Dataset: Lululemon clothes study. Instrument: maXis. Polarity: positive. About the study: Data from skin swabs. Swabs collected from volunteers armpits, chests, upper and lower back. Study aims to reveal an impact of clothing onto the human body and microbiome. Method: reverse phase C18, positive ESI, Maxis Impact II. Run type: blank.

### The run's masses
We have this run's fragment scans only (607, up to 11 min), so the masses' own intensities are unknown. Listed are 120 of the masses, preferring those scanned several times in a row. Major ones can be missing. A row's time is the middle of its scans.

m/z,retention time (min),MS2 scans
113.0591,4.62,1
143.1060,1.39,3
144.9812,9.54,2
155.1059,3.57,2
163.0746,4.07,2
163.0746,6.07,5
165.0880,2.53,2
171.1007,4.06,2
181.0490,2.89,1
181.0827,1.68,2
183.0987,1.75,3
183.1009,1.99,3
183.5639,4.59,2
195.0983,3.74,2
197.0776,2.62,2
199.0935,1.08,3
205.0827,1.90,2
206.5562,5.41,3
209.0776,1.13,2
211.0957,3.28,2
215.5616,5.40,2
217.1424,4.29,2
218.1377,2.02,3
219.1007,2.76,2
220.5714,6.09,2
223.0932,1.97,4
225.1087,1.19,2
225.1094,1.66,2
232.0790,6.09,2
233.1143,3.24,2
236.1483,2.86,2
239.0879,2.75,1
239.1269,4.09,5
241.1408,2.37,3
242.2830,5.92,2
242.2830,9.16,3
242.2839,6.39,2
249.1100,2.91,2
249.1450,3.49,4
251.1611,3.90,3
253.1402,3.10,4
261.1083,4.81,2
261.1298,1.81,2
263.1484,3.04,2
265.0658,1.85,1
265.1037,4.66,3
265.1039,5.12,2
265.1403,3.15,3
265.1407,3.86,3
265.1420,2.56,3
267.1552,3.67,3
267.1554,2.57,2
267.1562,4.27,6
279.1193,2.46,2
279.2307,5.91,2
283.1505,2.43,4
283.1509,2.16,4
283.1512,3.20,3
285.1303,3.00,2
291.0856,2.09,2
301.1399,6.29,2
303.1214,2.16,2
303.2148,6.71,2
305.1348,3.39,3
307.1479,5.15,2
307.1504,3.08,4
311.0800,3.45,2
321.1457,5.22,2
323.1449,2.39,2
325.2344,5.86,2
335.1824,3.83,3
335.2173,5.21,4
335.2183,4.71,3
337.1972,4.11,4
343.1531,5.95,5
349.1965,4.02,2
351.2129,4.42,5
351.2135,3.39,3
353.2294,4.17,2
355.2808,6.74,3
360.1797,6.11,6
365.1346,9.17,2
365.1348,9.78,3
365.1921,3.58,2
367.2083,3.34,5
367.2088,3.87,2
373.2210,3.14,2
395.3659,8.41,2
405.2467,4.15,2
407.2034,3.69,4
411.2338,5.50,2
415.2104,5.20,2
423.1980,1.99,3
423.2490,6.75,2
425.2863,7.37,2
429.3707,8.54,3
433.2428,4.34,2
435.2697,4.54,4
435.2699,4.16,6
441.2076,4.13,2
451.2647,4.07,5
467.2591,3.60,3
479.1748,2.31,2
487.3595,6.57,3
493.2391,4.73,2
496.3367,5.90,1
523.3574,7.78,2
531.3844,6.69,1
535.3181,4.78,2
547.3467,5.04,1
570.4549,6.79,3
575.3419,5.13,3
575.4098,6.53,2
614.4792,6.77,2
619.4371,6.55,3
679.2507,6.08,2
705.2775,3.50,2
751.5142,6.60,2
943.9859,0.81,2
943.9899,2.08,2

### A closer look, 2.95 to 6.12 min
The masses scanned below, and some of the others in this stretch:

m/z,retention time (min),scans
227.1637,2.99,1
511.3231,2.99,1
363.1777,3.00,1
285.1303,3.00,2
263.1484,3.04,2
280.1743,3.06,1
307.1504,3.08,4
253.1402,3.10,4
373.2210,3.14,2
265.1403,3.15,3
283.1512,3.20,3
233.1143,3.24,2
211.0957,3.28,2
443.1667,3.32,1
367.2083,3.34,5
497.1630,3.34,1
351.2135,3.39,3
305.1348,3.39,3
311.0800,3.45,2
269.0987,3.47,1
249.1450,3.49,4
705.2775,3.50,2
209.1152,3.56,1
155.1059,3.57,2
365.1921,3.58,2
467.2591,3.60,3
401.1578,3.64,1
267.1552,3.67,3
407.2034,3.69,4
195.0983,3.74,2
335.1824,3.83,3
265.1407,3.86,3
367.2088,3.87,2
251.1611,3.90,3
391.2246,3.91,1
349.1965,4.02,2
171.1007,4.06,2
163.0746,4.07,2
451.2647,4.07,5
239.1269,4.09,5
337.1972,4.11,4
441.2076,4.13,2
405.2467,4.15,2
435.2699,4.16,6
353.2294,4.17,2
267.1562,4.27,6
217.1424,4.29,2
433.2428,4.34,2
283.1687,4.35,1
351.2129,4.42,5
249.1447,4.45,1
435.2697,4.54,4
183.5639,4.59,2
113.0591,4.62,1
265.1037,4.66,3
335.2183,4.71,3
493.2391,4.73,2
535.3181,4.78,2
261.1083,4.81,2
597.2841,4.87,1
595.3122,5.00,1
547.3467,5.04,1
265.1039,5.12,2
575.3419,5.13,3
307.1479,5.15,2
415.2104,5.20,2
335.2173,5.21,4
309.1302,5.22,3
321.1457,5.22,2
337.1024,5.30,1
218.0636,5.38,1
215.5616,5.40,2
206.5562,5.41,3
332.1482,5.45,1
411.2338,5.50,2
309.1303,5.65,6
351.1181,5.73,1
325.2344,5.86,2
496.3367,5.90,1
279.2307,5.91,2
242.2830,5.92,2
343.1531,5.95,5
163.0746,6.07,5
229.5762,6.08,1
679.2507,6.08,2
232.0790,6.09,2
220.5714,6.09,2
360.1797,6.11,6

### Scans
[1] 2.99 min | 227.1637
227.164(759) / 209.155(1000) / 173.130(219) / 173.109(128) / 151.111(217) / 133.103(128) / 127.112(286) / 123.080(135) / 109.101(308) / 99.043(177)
The ion is C13H23O3+. (p = 0.96).
Fragment ions:
- 99.043 C5H7O2+
- 109.101 C8H13+
- 123.080 C8H11O+
- 127.112 C8H15O+
- 133.103 C10H13+
- 151.111 C10H15O+
- 209.155 C13H21O2+
- 227.164 precursor

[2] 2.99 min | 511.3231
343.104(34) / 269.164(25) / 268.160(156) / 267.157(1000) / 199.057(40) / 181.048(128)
The ion is C26H48NaO8+. (p = 0.98)

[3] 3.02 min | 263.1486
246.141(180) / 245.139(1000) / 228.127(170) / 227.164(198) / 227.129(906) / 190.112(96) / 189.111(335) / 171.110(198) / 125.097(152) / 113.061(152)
Ion C12H23O6+, likely [M+H]+ of C12H22O6; structure open. (p = 0.94). Class: Hydroxy acids and derivatives.
Fragment ions:
- 113.061 C6H9O2+
- 125.097 C8H13O+
- 189.111 C9H17O4+
- 227.129 C12H19O4+
- 245.139 C12H21O5+

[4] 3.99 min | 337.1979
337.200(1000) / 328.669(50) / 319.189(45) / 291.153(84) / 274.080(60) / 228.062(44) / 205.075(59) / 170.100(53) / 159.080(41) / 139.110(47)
Ion formula probably C15H25N6O3+. This scan alone may not settle the call.

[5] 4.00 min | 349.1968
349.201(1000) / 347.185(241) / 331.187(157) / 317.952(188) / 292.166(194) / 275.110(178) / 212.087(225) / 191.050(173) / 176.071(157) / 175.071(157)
Ion formula probably C20H29O5+. This scan alone may not settle the call. Some main peaks are unassigned, so the spectrum may be mixed.

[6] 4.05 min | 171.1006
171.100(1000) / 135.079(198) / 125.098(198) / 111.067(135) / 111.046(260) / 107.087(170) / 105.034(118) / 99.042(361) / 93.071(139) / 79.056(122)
Ion formula probably C9H15O3+. (p = 0.80).
Ranked candidates for C9H14O3 [M+H]+:
- 5-[(1R)-1-hydroxybutyl]-3-methylideneoxolan-2-one, C=C1CC(C(O)CCC)OC1=O: 5%
- 2-(1-hydroxypropyl)-3,4-dimethyl-2H-furan-5-one, CCC(O)C1OC(=O)C(C)=C1C: 5%
- 2-(1-hydroxypropan-2-yl)-3,4-dimethyl-2H-furan-5-one, CC1=C(C)C(C(C)CO)OC1=O: 4%
- something else: 86%
Fragment ions:
- 79.056 C6H7+
- 93.071 C7H9+
- 99.042 C5H7O2+
- 105.034 C7H5O+
- 107.087 C8H11+
- 111.046 C6H7O2+
- 125.098 C8H13O+
- 135.079 C9H11O+
- 171.100 precursor

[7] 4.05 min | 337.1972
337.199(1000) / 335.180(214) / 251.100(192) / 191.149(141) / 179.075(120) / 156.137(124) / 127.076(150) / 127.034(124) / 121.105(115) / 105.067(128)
Ion formula probably C15H25N6O3+. This scan alone may not settle the call. (p = 0.71).
Fragment ions:
- 105.067 C3H9N2O2+
- 127.076 C7H11O2+
- 191.149 C7H19N4O2+
- 337.199 precursor

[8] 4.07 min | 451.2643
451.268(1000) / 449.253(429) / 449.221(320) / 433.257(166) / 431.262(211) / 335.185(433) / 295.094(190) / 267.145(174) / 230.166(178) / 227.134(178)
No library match. No confident formula. Losses from the precursor: H2O to 433.257, HF to 431.262.

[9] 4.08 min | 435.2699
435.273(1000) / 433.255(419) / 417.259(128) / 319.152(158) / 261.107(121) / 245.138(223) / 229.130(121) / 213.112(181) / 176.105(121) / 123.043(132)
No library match. Ranked ion formulas (unconfirmed): C20H39N2O8+, score 0.52. The first would be C20H38N2O8 as [M+H]+. If C20H39N2O8+: peaks explained: 417.259 C20H37N2O7+, 319.152 C13H23N2O7+, 261.107 C10H17N2O6+, 245.138 C12H21O5+, 213.112 C11H17O4+, 123.043 C7H7O2+. Losses from the precursor: H2O to 417.259.

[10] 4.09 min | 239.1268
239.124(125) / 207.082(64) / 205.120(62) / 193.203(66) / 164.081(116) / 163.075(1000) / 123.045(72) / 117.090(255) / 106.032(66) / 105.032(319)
Ion C13H19O4+, likely [M+H]+ of C13H18O4; structure open. This scan alone may not settle the call. (p = 0.91).
Ranked candidates for C13H18O4 [M+H]+:
- 1-(2-hydroxypropoxy)propan-2-yl benzoate, CC(O)COCC(C)OC(=O)c1ccccc1: 34%
- 1-(1-hydroxypropan-2-yloxy)propan-2-yl benzoate, CC(CO)OCC(C)OC(=O)c1ccccc1: 8%
- something else: 58%
Fragment ions:
- 105.032 C7H5O+
- 117.090 C6H13O2+
- 123.045 C7H7O2+
- 163.075 C10H11O2+

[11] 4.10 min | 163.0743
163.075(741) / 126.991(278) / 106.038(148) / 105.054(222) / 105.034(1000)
Ion formula probably C10H11O2+. (p = 0.54).
Fragment ions:
- 105.034 C7H5O+
- 163.075 precursor

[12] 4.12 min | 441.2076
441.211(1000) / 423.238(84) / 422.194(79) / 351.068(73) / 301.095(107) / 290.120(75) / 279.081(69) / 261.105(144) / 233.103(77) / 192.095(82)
The ion is C20H34NaO9+. (p = 0.95). Class: Glycerolipids. This ion alone may not settle the call.
Fragment ions:
- 233.103 C10H17O6+
- 279.081 C12H16NaO6+
- 301.095 C13H17O8+
- 441.211 precursor

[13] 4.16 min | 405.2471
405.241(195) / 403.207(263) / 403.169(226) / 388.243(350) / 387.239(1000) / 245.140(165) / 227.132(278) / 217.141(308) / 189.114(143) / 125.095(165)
Ion formula probably C20H37O8+.
Fragment ions:
- 125.095 C8H13O+
- 189.114 C9H17O4+
- 217.141 C11H21O4+
- 245.140 C12H21O5+
- 387.239 C20H35O7+

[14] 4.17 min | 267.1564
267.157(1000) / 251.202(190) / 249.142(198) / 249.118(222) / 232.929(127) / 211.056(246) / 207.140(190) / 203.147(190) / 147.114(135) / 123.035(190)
The ion is C15H23O4+. This scan alone may not settle the call.

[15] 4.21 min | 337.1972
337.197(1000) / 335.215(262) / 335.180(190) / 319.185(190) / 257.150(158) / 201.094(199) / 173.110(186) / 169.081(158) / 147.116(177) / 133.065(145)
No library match. No confident formula. Losses from the precursor: H2O to 319.185.

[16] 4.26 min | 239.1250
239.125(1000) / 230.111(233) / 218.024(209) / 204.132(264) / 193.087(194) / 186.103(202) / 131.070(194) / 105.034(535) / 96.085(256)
Ion C13H19O4+, likely [M+H]+ of C13H18O4; structure open. This scan alone may not settle the call. (p = 0.78).
Ranked candidates for C13H18O4 [M+H]+:
- 1-(2-hydroxypropoxy)propan-2-yl benzoate, CC(O)COCC(C)OC(=O)c1ccccc1: 14%
- 1-(1-hydroxypropan-2-yloxy)propan-2-yl benzoate, CC(CO)OCC(C)OC(=O)c1ccccc1: 7%
- 2-(2-hydroxypropoxy)propyl benzoate, CC(O)COC(C)COC(=O)c1ccccc1: 6%
- 3-(3-hydroxypropoxy)propyl benzoate, O=C(OCCCOCCCO)c1ccccc1: 4%
- 2-(1-hydroxypropan-2-yloxy)propyl benzoate, CC(CO)OC(C)COC(=O)c1ccccc1: 3%
- something else: 66%
Fragment ions:
- 105.034 C7H5O+
- 131.070 C6H11O3+
- 193.087 C11H13O3+
- 239.125 precursor

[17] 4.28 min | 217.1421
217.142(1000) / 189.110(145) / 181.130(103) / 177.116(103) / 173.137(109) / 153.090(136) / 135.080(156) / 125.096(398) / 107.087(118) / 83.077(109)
Ion C11H21O4+, likely [M+H]+ of C11H20O4; structure open.

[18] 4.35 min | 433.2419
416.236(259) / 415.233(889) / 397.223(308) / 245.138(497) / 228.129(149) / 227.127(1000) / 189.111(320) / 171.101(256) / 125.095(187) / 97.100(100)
Ion formula probably C21H37O9+.
Fragment ions:
- 97.100 C7H13+
- 125.095 C8H13O+
- 171.101 C9H15O3+
- 189.111 C9H17O4+
- 227.127 C12H19O4+
- 245.138 C12H21O5+
- 397.223 C21H33O7+
- 415.233 C21H35O8+

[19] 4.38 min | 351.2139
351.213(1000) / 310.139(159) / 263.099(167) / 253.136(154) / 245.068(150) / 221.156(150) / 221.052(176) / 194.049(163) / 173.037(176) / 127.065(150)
Ion formula probably C20H31O5+. This scan alone may not settle the call. Some main peaks are unassigned, so the spectrum may be mixed.

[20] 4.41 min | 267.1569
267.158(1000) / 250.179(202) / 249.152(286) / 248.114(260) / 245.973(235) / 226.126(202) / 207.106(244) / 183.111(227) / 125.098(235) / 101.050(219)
Ion formula probably C15H23O4+. This scan alone may not settle the call. Some main peaks are unassigned, so the spectrum may be mixed.

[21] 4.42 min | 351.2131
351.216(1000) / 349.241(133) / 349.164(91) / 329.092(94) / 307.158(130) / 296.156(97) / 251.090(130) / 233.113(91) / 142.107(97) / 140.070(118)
Ion formula probably C20H31O5+. This scan alone may not settle the call.

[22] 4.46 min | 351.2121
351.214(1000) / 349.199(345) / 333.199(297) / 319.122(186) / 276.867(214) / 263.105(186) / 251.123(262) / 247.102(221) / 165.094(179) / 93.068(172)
Ion formula probably C20H31O5+. This scan alone may not settle the call.

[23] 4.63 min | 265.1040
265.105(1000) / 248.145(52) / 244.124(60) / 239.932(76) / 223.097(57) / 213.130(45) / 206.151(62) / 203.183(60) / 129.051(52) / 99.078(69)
Ion formula probably C12H18NaO5+. This ion alone may not settle the call.

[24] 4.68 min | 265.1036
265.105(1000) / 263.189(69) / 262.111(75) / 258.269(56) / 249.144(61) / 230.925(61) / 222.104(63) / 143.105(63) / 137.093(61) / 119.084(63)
Ion formula probably C12H18NaO5+. This ion alone may not settle the call.

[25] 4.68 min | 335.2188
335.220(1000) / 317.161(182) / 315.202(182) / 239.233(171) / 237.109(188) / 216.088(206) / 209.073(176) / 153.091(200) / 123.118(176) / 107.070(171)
Ion formula probably C20H31O4+. This scan alone may not settle the call. Some main peaks are unassigned, so the spectrum may be mixed.

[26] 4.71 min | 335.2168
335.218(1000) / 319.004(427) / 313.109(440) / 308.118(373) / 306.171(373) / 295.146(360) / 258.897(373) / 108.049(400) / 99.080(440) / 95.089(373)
Ion formula probably C18H32NaO4+. This ion alone may not settle the call. Some main peaks are unassigned, so the spectrum may be mixed.

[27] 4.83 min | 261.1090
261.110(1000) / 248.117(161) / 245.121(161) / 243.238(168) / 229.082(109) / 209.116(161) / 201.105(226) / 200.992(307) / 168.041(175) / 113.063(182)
Ion formula probably C13H18NaO4+. This ion alone may not settle the call.

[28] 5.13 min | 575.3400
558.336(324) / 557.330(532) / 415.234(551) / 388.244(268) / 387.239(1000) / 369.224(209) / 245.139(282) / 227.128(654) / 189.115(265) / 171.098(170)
Ion C29H51O11+, likely [M+H]+ of C29H50O11; structure open. (p = 0.92). Class: Glycerolipids.
Fragment ions:
- 227.128 C12H19O4+
- 245.139 C12H21O5+
- 369.224 C20H33O6+
- 387.239 C20H35O7+
- 415.234 C21H35O8+
- 557.330 C29H49O10+

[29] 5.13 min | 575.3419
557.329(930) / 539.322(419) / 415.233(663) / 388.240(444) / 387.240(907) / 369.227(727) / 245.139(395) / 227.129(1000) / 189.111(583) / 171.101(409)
Ion formula probably C29H51O11+.
Fragment ions:
- 171.101 C9H15O3+
- 189.111 C9H17O4+
- 227.129 C12H19O4+
- 245.139 C12H21O5+
- 369.227 C20H33O6+
- 387.240 C20H35O7+
- 415.233 C21H35O8+
- 539.322 C29H47O9+
- 557.329 C29H49O10+

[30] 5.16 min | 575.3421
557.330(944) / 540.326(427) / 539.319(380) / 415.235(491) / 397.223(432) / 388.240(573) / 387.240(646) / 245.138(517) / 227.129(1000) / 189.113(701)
Ion C29H51O11+, likely [M+H]+ of C29H50O11; structure open. (p = 0.89). Class: Glycerolipids.
Fragment ions:
- 189.113 C9H17O4+
- 227.129 C12H19O4+
- 245.138 C12H21O5+
- 387.240 C20H35O7+
- 397.223 C21H33O7+
- 415.235 C21H35O8+
- 539.319 C29H47O9+
- 557.330 C29H49O10+

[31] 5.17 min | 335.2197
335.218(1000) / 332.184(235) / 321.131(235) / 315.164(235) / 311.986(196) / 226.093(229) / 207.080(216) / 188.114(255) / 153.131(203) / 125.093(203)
Ion formula probably C18H32NaO4+. The call may need more than this one scan. Some main peaks are unassigned, so the spectrum may be mixed.

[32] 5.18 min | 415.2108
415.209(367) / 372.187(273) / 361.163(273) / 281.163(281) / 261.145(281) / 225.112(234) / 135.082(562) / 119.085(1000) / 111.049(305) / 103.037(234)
Tentatively Dimethyldibenzylidene sorbitol, Cc1ccc(C2OC3COC(c4ccc(C)c(C)c4)OC3C(C(O)CO)O2)cc1C or a related isomer (C24H30O6, [M+H]+). Some main peaks are unassigned, so the spectrum may be mixed.

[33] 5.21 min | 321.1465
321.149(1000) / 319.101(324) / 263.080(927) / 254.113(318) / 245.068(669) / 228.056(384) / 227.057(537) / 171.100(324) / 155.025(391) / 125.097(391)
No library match. No confident formula.

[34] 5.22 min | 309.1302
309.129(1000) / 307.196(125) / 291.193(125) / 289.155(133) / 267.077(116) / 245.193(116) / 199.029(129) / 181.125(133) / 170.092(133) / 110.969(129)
Ion formula probably C14H22NaO6+. This ion alone may not settle the call.

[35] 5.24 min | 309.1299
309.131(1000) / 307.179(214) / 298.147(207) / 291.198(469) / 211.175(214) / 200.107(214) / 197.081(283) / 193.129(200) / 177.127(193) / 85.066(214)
The ion is C14H22NaO6+. This ion alone may not settle the call.

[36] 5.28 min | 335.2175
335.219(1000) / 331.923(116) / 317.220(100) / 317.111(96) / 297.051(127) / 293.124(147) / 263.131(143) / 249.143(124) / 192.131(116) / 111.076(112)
Ion formula probably C18H32NaO4+. This ion alone may not settle the call.

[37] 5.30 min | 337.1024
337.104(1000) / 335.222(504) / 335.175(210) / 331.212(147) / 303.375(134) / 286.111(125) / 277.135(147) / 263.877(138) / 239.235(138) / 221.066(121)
Ion formula probably C18H18NaO5+. This ion alone may not settle the call.

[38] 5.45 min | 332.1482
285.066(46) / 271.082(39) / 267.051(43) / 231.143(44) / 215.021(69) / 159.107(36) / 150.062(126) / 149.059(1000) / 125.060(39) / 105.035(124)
[M+NH4]+ of C18H18O5: Diethylene glycol dibenzoate, O=C(OCCOCCOC(=O)c1ccccc1)c1ccccc1. (p = 0.92). Class: Benzene and substituted derivatives.
Ranked candidates for C18H18O5 [M+NH4]+:
- Diethylene glycol dibenzoate, O=C(OCCOCCOC(=O)c1ccccc1)c1ccccc1: 92%
- something else: 8%
Fragment ions:
- 105.035 C7H5O+ benzoyl
- 149.059 C9H9O2+ (piece *CCOC(=O)c1ccccc1)

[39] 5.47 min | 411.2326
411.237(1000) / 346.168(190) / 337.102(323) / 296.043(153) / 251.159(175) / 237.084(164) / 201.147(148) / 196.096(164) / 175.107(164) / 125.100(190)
The ion is C20H36NaO7+. This ion alone may not settle the call. Some main peaks are unassigned, so the spectrum may be mixed.

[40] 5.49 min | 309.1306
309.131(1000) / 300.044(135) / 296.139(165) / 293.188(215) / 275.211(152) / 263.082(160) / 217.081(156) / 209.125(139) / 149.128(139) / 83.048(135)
Ion formula probably C14H22NaO6+. This ion alone may not settle the call.

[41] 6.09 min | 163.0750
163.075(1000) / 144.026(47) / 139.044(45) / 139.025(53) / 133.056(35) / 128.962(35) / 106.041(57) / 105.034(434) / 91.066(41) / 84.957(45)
The ion is C10H11O2+. Possibly formed in the source. (p = 0.97).
Fragment ions:
- 105.034 C7H5O+
- 163.075 precursor

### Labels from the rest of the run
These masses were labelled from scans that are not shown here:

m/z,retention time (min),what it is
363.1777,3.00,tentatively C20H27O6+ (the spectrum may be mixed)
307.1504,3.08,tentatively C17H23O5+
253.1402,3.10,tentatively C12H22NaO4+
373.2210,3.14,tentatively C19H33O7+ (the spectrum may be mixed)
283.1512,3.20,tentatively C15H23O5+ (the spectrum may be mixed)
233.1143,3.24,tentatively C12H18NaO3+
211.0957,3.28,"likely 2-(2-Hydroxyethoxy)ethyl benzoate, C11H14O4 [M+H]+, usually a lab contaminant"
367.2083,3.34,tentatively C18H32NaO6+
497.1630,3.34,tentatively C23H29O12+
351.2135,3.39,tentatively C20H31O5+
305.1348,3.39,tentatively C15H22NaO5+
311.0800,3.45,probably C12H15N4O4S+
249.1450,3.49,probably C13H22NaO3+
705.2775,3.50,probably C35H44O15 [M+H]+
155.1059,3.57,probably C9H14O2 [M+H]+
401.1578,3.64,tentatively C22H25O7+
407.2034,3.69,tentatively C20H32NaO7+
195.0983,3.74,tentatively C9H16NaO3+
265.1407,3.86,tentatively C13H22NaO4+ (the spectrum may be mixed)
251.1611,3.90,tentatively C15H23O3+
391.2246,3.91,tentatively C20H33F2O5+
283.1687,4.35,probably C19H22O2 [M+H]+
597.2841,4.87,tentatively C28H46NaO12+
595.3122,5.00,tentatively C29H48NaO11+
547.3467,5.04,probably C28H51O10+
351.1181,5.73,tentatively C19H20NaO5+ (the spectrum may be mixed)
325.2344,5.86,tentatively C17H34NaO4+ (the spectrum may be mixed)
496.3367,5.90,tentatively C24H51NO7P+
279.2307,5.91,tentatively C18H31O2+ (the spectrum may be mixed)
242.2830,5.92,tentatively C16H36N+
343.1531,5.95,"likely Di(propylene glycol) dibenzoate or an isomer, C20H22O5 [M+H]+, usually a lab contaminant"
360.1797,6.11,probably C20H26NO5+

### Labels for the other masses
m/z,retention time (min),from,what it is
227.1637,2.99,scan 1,C13H23O3+
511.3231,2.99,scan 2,C26H48NaO8+
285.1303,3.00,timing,probably [M+Na]+ of the molecule that gives 263.1484 (C12H22O6)
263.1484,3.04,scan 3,probably C12H22O6 [M+H]+
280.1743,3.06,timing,probably [M+NH4]+ of the molecule that gives 263.1484 (C12H22O6)
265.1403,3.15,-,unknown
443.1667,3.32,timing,"probably [2M+Na]+ of the molecule that gives 211.0957 (likely 2-(2-Hydroxyethoxy)ethyl benzoate), usually a lab contaminant"
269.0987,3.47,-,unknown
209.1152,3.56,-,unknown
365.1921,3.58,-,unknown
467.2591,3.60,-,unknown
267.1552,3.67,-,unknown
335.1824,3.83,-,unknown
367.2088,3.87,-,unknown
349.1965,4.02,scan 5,tentatively C20H29O5+ (the spectrum may be mixed)
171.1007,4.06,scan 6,tentatively C9H15O3+
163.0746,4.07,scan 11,tentatively C10H11O2+
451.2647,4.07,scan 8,unknown
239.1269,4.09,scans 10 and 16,probably C13H18O4 [M+H]+
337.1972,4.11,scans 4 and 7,tentatively C15H25N6O3+
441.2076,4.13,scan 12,probably C20H34NaO9+
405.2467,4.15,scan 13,tentatively C20H37O8+
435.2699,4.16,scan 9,unknown
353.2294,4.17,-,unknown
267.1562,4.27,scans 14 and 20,probably C15H23O4+
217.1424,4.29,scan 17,probably C11H20O4 [M+H]+
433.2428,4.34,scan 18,tentatively C21H37O9+
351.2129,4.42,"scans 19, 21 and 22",tentatively C20H31O5+ (the spectrum may be mixed)
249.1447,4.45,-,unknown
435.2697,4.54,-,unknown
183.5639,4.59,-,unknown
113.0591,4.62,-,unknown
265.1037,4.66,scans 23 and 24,tentatively C12H18NaO5+
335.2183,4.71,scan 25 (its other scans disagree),tentatively C20H31O4+ (the spectrum may be mixed)
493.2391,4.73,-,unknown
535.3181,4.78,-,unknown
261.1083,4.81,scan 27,tentatively C13H18NaO4+
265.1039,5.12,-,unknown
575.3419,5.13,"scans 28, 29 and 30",probably C29H50O11 [M+H]+
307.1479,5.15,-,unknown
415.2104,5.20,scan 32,"tentatively Dimethyldibenzylidene sorbitol or an isomer, C24H30O6 [M+H]+ (the spectrum may be mixed)"
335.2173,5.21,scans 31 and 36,tentatively C18H32NaO4+ (the spectrum may be mixed)
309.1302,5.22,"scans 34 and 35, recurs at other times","tentatively C14H22NaO6+ (perhaps background, or a peak's tail)"
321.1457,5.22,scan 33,unknown
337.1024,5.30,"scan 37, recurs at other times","tentatively C18H18NaO5+ (perhaps background, or a peak's tail)"
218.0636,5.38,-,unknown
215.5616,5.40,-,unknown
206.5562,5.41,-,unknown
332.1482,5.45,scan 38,"Diethylene glycol dibenzoate, C18H18O5 [M+NH4]+, usually a lab contaminant"
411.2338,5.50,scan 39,probably C20H36NaO7+ (the spectrum may be mixed)
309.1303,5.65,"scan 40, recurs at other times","tentatively C14H22NaO6+ (perhaps background, or a peak's tail)"
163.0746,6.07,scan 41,C10H11O2+
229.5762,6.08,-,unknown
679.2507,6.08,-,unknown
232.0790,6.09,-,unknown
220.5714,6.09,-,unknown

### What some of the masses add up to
- At 3.04 min, 3 masses probably come from one molecule, C12H22O6: 263.1484 [M+H]+, 285.1303 [M+Na]+ and 280.1743 [M+NH4]+.
- At 3.28 min, 2 masses probably come from one molecule, likely 2-(2-Hydroxyethoxy)ethyl benzoate (C11H14O4), usually a lab contaminant: 211.0957 [M+H]+ and 443.1667 [2M+Na]+.